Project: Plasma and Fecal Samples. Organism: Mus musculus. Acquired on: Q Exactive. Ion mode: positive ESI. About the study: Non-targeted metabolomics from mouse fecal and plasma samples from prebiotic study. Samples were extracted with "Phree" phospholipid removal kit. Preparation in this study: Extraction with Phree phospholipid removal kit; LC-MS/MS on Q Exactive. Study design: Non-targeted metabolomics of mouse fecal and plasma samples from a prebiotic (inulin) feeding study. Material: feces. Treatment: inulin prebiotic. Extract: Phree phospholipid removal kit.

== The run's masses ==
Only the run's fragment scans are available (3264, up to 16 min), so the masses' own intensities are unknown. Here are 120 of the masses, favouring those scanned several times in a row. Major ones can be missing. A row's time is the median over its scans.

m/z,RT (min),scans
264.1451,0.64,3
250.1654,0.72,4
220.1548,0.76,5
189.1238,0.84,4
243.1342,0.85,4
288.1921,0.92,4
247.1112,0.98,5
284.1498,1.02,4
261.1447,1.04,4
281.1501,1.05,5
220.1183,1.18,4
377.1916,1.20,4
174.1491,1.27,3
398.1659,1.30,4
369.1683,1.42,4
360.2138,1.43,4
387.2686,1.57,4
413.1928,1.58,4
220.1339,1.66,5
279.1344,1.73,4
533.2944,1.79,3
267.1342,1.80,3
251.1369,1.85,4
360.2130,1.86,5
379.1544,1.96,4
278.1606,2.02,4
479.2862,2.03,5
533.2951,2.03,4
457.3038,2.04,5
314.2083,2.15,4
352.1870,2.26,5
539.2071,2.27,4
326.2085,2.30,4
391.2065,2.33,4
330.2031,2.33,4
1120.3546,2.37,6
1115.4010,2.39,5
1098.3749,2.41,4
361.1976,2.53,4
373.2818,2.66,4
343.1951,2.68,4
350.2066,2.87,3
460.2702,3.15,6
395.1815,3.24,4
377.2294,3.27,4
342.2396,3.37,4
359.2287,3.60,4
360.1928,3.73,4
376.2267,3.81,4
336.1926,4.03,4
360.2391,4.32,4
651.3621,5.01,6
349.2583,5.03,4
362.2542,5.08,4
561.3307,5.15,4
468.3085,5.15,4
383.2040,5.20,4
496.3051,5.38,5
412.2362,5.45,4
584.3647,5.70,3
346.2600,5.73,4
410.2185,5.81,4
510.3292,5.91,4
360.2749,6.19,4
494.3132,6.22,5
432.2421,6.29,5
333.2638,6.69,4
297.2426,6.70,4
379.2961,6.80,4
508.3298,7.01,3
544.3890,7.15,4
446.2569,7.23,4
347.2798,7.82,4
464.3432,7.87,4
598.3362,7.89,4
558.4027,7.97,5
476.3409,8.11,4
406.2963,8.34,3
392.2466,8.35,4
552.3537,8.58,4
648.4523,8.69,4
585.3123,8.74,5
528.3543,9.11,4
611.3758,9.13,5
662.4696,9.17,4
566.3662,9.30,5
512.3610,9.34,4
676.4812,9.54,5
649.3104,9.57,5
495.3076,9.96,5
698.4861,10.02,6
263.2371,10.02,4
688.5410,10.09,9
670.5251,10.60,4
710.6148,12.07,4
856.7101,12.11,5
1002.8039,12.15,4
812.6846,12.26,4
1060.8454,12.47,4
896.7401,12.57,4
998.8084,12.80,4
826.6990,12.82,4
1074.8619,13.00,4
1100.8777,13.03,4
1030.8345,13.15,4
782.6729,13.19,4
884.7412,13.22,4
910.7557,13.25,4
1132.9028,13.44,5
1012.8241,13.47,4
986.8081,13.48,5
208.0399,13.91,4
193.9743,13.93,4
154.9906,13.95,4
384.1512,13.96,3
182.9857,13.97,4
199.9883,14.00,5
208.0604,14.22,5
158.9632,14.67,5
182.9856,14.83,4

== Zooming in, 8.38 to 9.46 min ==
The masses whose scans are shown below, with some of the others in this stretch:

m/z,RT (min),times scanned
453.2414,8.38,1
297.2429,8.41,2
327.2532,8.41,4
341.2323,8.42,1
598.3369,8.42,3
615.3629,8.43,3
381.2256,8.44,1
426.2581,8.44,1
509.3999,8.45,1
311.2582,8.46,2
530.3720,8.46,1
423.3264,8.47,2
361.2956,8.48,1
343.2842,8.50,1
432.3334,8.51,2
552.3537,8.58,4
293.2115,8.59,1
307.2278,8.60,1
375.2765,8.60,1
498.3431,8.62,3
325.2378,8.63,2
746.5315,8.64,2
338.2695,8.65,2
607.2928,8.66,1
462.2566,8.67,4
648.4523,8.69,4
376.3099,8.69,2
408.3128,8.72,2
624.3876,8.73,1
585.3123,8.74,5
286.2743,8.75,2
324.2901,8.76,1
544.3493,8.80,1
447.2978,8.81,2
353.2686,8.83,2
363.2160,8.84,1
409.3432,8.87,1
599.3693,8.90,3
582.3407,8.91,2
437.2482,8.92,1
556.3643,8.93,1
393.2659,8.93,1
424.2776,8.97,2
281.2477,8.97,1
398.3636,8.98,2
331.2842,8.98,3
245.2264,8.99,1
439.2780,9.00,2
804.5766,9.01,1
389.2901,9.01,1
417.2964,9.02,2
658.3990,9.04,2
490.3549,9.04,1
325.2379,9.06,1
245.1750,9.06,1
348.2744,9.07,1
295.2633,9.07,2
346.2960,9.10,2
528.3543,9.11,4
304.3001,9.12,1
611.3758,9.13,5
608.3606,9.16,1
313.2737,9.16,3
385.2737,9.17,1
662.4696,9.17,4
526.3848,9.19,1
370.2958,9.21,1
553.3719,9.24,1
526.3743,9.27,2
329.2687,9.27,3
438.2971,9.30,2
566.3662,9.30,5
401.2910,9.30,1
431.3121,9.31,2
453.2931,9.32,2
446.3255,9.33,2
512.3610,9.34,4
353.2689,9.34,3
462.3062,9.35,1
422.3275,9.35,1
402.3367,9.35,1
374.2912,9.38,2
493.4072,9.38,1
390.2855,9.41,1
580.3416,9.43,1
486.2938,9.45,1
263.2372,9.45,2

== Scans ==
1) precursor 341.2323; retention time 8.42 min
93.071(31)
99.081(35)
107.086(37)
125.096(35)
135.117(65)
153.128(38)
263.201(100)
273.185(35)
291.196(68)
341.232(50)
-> Ion formula probably C19H33O5+.
Fragment ions:
  93.071 C7H9+
  99.081 C6H11O+
  107.086 C8H11+
  125.096 C8H13O+
  135.117 C10H15+
  153.128 C10H17O+
  263.201 C17H27O2+ (C2H6O3 lost)
  273.185 C18H25O2+
  291.196 C18H27O3+
  341.232 precursor

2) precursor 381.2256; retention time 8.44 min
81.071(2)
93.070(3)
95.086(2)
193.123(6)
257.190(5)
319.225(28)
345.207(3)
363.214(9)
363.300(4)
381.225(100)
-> C19H34NaO6+; most likely C19H34O6 as [M+Na]+. No structure assigned.
Fragment ions:
  81.071 C6H9+
  93.070 C7H9+
  95.086 C7H11+
  193.123 C12H17O2+
  319.225 C18H32NaO3+ (CH2O3 lost)
  363.214 C19H32NaO5+ (H2O lost)
  381.225 precursor

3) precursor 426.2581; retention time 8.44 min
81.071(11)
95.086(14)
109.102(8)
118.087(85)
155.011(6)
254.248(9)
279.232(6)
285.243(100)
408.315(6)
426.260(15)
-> Small ions: 118.087 C5H12NO2+, 109.102 C8H13+, 95.086 C7H11+, 81.071 C6H9+.

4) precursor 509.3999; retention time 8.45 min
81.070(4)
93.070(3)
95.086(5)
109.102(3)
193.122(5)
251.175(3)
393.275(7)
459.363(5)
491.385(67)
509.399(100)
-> Small ions: 95.086 C7H11+, 81.070 C6H9+.

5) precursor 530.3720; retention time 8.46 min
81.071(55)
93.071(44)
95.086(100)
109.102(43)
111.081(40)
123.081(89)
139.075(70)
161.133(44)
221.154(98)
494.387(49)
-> Ion formula probably C28H52NO8+. This ion alone may not settle the call.
Fragment ions:
  81.071 C6H9+
  93.071 C7H9+
  95.086 C7H11+
  109.102 C8H13+
  111.081 C7H11O+
  123.081 C8H11O+
  139.075 C8H11O2+
  161.133 C12H17+
  221.154 C14H21O2+

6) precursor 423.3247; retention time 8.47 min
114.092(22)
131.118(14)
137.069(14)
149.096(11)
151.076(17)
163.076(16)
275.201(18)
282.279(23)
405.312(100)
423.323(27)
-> Ion formula C24H43N2O4+; adduct and structure open.
Fragment ions:
  114.092 C6H12NO+
  131.118 C6H15N2O+
  149.096 C10H13O+
  151.076 C9H11O2+
  163.076 C10H11O2+
  275.201 C18H27O2+
  282.279 C18H36NO+
  405.312 C24H41N2O3+ (H2O lost)
  423.323 precursor

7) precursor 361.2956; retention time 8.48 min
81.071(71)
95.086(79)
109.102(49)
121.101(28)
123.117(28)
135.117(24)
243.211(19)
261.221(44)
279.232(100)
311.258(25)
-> C20H41O5+; most likely C20H40O5 as [M+H]+. No structure assigned. Class: Fatty Acyls.
Fragment ions:
  81.071 C6H9+
  95.086 C7H11+
  109.102 C8H13+
  121.101 C9H13+
  123.117 C9H15+
  135.117 C10H15+
  243.211 C18H27+
  261.221 C18H29O+
  279.232 C18H31O2+
  311.258 C19H35O3+

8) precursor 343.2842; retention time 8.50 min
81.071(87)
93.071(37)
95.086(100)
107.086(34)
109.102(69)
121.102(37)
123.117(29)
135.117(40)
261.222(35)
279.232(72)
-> Elutes with scan 7, and together they fit one molecule, C20H40O5, as [M+H]+ there and [M+H-H2O]+ here. That would make the ion C20H39O4+.
Fragment ions:
  81.071 C6H9+
  93.071 C7H9+
  95.086 C7H11+
  107.086 C8H11+
  109.102 C8H13+
  121.102 C9H13+
  123.117 C9H15+
  135.117 C10H15+
  261.222 C18H29O+
  279.232 C18H31O2+

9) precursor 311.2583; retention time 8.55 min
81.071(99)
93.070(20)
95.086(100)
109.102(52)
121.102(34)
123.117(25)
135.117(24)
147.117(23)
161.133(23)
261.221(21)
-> Ion formula C19H35O3+; adduct and structure open.
Fragment ions:
  81.071 C6H9+
  93.070 C7H9+
  95.086 C7H11+
  109.102 C8H13+
  121.102 C9H13+
  123.117 C9H15+
  135.117 C10H15+
  147.117 C11H15+
  161.133 C12H17+
  261.221 C18H29O+

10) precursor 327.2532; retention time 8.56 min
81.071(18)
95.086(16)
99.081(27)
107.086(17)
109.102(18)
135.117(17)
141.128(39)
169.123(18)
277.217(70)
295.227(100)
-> C19H35O4+; most likely C19H34O4 as [M+H]+. No structure assigned. Class: Fatty Acyls.
Structure candidates for C19H34O4 [M+H]+, most likely first:
  CCCCCC(=O)CCCC(=O)CCCCCCCC(=O)OC (in silico) (0.12)
  something else (0.88)
Fragment ions:
  81.071 C6H9+
  95.086 C7H11+
  99.081 C6H11O+
  107.086 C8H11+
  109.102 C8H13+
  135.117 C10H15+
  141.128 C9H17O+
  169.123 C10H17O2+
  277.217 C18H29O2+
  295.227 C18H31O3+ (CH4O lost)

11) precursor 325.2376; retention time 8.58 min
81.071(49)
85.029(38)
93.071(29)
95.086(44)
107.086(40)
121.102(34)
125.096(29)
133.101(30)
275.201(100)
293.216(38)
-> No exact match. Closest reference: FA 18:2;O3 ([M+H-H2O]+ 311.2217), shifted by +14.0157 (+CH2). 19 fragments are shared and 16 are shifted. Ion formula C19H33O4+. The link is tentative.
Fragment ions:
  81.071 C6H9+
  93.071 C7H9+
  95.086 C7H11+
  107.086 C8H11+
  121.102 C9H13+
  125.096 C8H13O+
  133.101 C10H13+
  275.201 C18H27O2+

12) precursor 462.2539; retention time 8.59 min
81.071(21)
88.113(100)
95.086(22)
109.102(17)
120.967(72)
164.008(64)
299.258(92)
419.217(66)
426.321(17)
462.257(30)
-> Small ions: 109.102 C8H13+, 95.086 C7H11+, 88.113 C5H14N+, 81.071 C6H9+.

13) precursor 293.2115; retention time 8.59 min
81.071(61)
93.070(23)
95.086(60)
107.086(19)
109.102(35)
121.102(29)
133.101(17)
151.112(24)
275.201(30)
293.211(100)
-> Ion formula C18H29O3+; adduct and structure open. Class: Fatty Acyls.
Fragment ions:
  81.071 C6H9+
  93.070 C7H9+
  95.086 C7H11+
  107.086 C8H11+
  109.102 C8H13+
  121.102 C9H13+
  133.101 C10H13+
  151.112 C10H15O+
  275.201 C18H27O2+ (H2O lost)
  293.211 precursor

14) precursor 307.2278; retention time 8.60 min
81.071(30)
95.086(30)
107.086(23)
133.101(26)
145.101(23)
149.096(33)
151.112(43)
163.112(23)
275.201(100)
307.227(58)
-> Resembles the [M+H-2H2O]+ spectrum of FA 18:2;O3 (m/z 293.2111); the precursor differs by +CH2. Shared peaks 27, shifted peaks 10. Ion formula C19H31O3+. Most simply one more CH2 (methylated form or homolog), position undetermined. Treat the relationship as a lead only.
Fragment ions:
  81.071 C6H9+
  95.086 C7H11+
  107.086 C8H11+
  133.101 C10H13+
  145.101 C11H13+
  149.096 C10H13O+
  151.112 C10H15O+
  163.112 C11H15O+
  275.201 C18H27O2+ (CH4O lost)
  307.227 precursor

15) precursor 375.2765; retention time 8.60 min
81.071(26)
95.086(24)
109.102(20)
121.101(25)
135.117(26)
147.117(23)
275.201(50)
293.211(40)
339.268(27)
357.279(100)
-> Small ions: 147.117 C11H15+, 135.117 C10H15+, 121.101 C9H13+, 109.102 C8H13+, 95.086 C7H11+, 81.071 C6H9+.

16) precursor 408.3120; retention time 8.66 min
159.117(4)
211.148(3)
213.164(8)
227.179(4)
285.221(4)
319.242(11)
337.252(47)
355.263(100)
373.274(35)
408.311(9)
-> [M+NH4]+ of C24H38O4; a weak lead is 7alpha-hydroxy-3-oxo-5beta-cholan-24-oate, CC(CCC(=O)O)C1CCC2C3C(O)CC4CC(=O)CCC4(C)C3CCC12C or something close to it. Class: Steroids and steroid derivatives.
Fragment ions:
  159.117 C12H15+
  213.164 C16H21+
  319.242 C24H31+
  337.252 C24H33O+
  355.263 C24H35O2+ (2 H2O + NH3 lost)
  373.274 C24H37O3+ (H2O + NH3 lost)
  408.311 precursor

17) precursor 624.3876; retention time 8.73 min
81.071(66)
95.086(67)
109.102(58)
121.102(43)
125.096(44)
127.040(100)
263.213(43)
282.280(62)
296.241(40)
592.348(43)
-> Small ions: 127.040 C6H7O3+, 121.102 C9H13+, 109.102 C8H13+, 95.086 C7H11+, 81.071 C6H9+.

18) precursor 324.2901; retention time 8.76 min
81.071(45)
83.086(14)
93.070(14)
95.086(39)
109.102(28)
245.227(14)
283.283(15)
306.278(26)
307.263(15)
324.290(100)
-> C20H38NO2+; most likely C20H37NO2 as [M+H]+. No structure assigned.
Fragment ions:
  81.071 C6H9+
  83.086 C6H11+
  93.070 C7H9+
  95.086 C7H11+
  109.102 C8H13+
  245.227 C18H29+
  306.278 C20H36NO+ (H2O lost)
  307.263 C20H35O2+ (NH3 lost)
  324.290 precursor

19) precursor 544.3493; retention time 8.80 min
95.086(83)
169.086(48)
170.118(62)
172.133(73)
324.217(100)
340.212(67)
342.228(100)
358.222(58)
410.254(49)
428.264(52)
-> C28H50NO9+; most likely C28H49NO9 as [M+H]+. No structure assigned.
Fragment ions:
  95.086 C7H11+
  169.086 C9H13O3+
  170.118 C9H16NO2+
  172.133 C9H18NO2+
  324.217 C18H30NO4+
  340.212 C18H30NO5+
  342.228 C18H32NO5+
  358.222 C18H32NO6+
  410.254 C22H36NO6+
  428.264 C22H38NO7+

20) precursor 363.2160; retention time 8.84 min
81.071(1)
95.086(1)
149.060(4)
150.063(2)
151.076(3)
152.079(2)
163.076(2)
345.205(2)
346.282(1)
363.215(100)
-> Small ions: 95.086 C7H11+, 81.071 C6H9+.

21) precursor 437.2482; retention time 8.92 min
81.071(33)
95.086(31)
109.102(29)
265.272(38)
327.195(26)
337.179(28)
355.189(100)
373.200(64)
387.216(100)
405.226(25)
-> Small ions: 109.102 C8H13+, 95.086 C7H11+, 81.071 C6H9+.

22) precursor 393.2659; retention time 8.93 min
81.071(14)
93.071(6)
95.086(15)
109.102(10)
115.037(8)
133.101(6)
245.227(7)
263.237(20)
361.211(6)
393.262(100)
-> Ranked ion formulas (unconfirmed): C23H37O5+ 0.71; C24H33N4O+ 0.13. Assuming C23H37O5+: assigned product ions: 263.237 C18H31O+, 245.227 C18H29+, 133.101 C10H13+, 109.102 C8H13+, 95.086 C7H11+, 93.071 C7H9+, 81.071 C6H9+.

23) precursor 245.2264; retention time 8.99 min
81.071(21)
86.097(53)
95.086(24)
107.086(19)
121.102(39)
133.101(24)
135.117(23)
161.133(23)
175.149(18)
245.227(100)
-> Small ions: 161.133 C12H17+, 135.117 C10H15+, 133.101 C10H13+, 121.102 C9H13+, 107.086 C8H11+, 95.086 C7H11+, 81.071 C6H9+.

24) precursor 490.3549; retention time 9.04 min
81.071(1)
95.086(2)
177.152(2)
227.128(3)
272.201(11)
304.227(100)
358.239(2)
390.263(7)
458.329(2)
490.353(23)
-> Ranked ion formulas (unconfirmed): C29H48NO5+ 0.45.

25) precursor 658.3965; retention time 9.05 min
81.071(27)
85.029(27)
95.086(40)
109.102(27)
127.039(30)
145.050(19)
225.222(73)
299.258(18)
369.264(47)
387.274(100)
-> Ion formula probably C30H60NO14+.
Fragment ions:
  81.071 C6H9+
  85.029 C4H5O2+
  95.086 C7H11+
  109.102 C8H13+
  127.039 C6H7O3+
  145.050 C6H9O4+
  225.222 C15H29O+
  299.258 C18H35O3+
  387.274 C21H39O6+

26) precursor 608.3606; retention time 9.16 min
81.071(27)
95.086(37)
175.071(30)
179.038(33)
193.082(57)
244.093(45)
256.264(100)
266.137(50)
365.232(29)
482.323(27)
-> Small ions: 95.086 C7H11+, 81.071 C6H9+.

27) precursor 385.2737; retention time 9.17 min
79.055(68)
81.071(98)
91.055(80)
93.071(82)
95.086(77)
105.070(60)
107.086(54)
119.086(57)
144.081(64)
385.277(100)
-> Small ions: 144.081 C10H10N+, 119.086 C9H11+, 107.086 C8H11+, 105.070 C8H9+, 95.086 C7H11+, 93.071 C7H9+, 91.055 C7H7+, 81.071 C6H9+, 79.055 C6H7+. Possible markers: 91.055 (benzyl or tropylium).

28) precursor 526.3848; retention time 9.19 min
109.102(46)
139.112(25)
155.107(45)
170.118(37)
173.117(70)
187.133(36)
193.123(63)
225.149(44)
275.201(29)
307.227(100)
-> Small ions: 109.102 C8H13+. Ranked ion formulas (unconfirmed): C28H52N3O6+ 0.23.

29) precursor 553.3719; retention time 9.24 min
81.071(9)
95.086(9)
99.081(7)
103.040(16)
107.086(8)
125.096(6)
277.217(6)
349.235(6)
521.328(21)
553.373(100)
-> Ion formula probably C29H54NaO8+. This ion alone may not settle the call.
Fragment ions:
  81.071 C6H9+
  95.086 C7H11+
  99.081 C6H11O+
  103.040 C4H7O3+
  107.086 C8H11+
  125.096 C8H13O+
  277.217 C18H29O2+
  349.235 C19H34NaO4+
  553.373 precursor

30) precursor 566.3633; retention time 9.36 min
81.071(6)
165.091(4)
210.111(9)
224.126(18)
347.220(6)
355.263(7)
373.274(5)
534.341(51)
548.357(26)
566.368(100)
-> Ion formula probably C29H53NNaO8+.
Fragment ions:
  81.071 C6H9+
  165.091 C10H13O2+
  210.111 C9H17NNaO3+
  224.126 C10H19NNaO3+
  347.220 C19H32NaO4+
  355.263 C22H36NaO2+
  373.274 C22H38NaO3+
  534.341 C28H49NNaO7+ (CH4O lost)
  548.357 C29H51NNaO7+ (H2O lost)
  566.368 precursor

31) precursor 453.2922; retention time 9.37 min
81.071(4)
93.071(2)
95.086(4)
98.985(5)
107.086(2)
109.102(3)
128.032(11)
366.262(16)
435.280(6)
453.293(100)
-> C22H42N2NaO6+; most likely C22H42N2O6 as [M+Na]+. No structure assigned. This scan alone may not settle the call.
Fragment ions:
  81.071 C6H9+
  93.071 C7H9+
  95.086 C7H11+
  107.086 C8H11+
  109.102 C8H13+
  128.032 C3H7NNaO3+
  366.262 C19H37NNaO4+ (C3H5NO2 lost)
  453.293 precursor

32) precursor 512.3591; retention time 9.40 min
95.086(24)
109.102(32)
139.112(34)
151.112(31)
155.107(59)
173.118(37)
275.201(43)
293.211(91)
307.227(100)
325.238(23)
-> Ranked ion formulas (unconfirmed): C28H50NO7+ 0.79. Assuming C28H50NO7+: fragments: 325.238 C19H33O4+, 307.227 C19H31O3+, 293.211 C18H29O3+, 275.201 C18H27O2+, 173.118 C9H17O3+, 155.107 C9H15O2+, 151.112 C10H15O+, 139.112 C9H15O+, 109.102 C8H13+, 95.086 C7H11+.

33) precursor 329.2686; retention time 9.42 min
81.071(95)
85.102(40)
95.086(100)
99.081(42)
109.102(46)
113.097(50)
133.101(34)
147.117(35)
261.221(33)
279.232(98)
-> A weak lead: FA 18:1;O2 methyl ester, C19H36O4, [M+H]+.
Fragment ions:
  81.071 C6H9+
  85.102 C6H13+
  95.086 C7H11+
  99.081 C6H11O+
  109.102 C8H13+
  113.097 C7H13O+
  133.101 C10H13+
  147.117 C11H15+
  261.221 C18H29O+
  279.232 C18H31O2+

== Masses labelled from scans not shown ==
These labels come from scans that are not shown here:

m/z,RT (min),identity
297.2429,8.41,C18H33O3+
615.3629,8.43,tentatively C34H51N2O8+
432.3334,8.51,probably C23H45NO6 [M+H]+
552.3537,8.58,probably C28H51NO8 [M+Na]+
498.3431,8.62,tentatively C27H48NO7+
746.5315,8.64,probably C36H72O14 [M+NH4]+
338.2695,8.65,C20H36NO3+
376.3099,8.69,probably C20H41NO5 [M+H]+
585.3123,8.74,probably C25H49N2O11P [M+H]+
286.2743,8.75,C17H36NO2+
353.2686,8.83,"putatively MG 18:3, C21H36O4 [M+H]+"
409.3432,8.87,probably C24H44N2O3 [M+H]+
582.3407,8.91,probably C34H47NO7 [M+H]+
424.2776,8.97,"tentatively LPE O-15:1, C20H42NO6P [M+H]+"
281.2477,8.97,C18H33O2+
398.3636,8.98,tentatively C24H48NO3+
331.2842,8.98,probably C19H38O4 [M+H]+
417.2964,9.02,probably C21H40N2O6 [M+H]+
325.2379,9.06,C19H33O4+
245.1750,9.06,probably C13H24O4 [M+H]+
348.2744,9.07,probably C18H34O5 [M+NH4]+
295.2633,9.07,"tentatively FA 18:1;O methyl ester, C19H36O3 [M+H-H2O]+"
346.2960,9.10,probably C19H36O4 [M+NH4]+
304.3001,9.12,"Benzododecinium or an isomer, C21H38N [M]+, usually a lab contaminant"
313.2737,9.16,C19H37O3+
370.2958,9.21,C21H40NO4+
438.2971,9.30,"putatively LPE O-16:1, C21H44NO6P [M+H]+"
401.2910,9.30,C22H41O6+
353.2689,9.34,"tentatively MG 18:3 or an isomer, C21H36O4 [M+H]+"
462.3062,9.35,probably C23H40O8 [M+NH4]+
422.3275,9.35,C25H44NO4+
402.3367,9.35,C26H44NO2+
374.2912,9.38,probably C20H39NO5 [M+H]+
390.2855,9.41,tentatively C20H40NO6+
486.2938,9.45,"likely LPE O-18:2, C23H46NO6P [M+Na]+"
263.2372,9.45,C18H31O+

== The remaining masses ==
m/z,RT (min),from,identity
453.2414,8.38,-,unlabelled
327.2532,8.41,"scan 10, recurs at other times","probably C19H34O4 [M+H]+ (perhaps background, or a peak's tail)"
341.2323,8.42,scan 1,tentatively C19H33O5+
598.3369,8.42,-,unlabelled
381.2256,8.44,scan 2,probably C19H34O6 [M+Na]+
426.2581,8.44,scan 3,unlabelled
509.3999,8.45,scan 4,unlabelled
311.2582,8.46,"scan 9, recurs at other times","C19H35O3+ (perhaps background, or a peak's tail)"
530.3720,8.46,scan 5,tentatively C28H52NO8+
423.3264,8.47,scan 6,C24H43N2O4+
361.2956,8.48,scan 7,probably C20H40O5 [M+H]+
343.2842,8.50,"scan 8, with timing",probably [M+H-H2O]+ of the molecule that gives 361.2956 (C20H40O5)
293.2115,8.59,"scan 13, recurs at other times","C18H29O3+ (perhaps background, or a peak's tail)"
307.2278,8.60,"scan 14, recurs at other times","C19H31O3+ (perhaps background, or a peak's tail)"
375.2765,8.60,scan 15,unlabelled
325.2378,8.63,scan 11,C19H33O4+
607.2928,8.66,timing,probably [M+Na]+ of the molecule that gives 585.3123 (C25H49N2O11P)
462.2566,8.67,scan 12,unlabelled
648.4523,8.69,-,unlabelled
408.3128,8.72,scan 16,"tentatively 7alpha-hydroxy-3-oxo-5beta-cholan-24-oate or an isomer, C24H38O4 [M+NH4]+"
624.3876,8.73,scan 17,unlabelled
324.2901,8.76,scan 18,probably C20H37NO2 [M+H]+
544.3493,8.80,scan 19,probably C28H49NO9 [M+H]+
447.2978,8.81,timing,probably [M+K]+ of the molecule that gives 409.3432 (C24H44N2O3)
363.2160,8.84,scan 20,unlabelled
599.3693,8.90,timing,probably [M+NH4]+ of the molecule that gives 582.3407 (C34H47NO7)
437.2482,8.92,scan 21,unlabelled
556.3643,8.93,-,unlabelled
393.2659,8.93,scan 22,unlabelled
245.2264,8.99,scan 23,unlabelled
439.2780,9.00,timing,probably [M+Na]+ of the molecule that gives 417.2964 (C21H40N2O6)
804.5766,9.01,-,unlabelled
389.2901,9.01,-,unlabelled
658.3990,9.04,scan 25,tentatively C30H60NO14+
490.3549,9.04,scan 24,unlabelled
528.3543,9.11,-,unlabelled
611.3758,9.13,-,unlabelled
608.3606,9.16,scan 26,unlabelled
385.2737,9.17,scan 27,unlabelled
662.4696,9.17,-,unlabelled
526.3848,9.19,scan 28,unlabelled
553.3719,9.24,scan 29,tentatively C29H54NaO8+
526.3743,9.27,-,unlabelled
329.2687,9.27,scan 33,"tentatively FA 18:1;O2 methyl ester, C19H36O4 [M+H]+"
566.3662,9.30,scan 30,tentatively C29H53NNaO8+
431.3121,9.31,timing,probably [M+H]+ of the molecule that gives 453.2931 (C22H42N2O6)
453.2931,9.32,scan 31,probably C22H42N2O6 [M+Na]+
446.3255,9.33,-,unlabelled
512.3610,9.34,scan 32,unlabelled
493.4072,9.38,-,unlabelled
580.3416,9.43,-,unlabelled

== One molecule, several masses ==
- At 8.48 min, 2 masses probably come from one molecule, C20H40O5: 361.2956 [M+H]+ and 343.2842 [M+H-H2O]+.
- At 8.74 min, 2 masses probably come from one molecule, C25H49N2O11P: 585.3123 [M+H]+ and 607.2928 [M+Na]+.
- At 8.87 min, 2 masses probably come from one molecule, C24H44N2O3: 409.3432 [M+H]+ and 447.2978 [M+K]+.
- At 8.91 min, 2 masses probably come from one molecule, C34H47NO7: 582.3407 [M+H]+ and 599.3693 [M+NH4]+.
- At 9.02 min, 2 masses probably come from one molecule, C21H40N2O6: 417.2964 [M+H]+ and 439.2780 [M+Na]+.
- At 9.32 min, 2 masses probably come from one molecule, C22H42N2O6: 453.2931 [M+Na]+ and 431.3121 [M+H]+.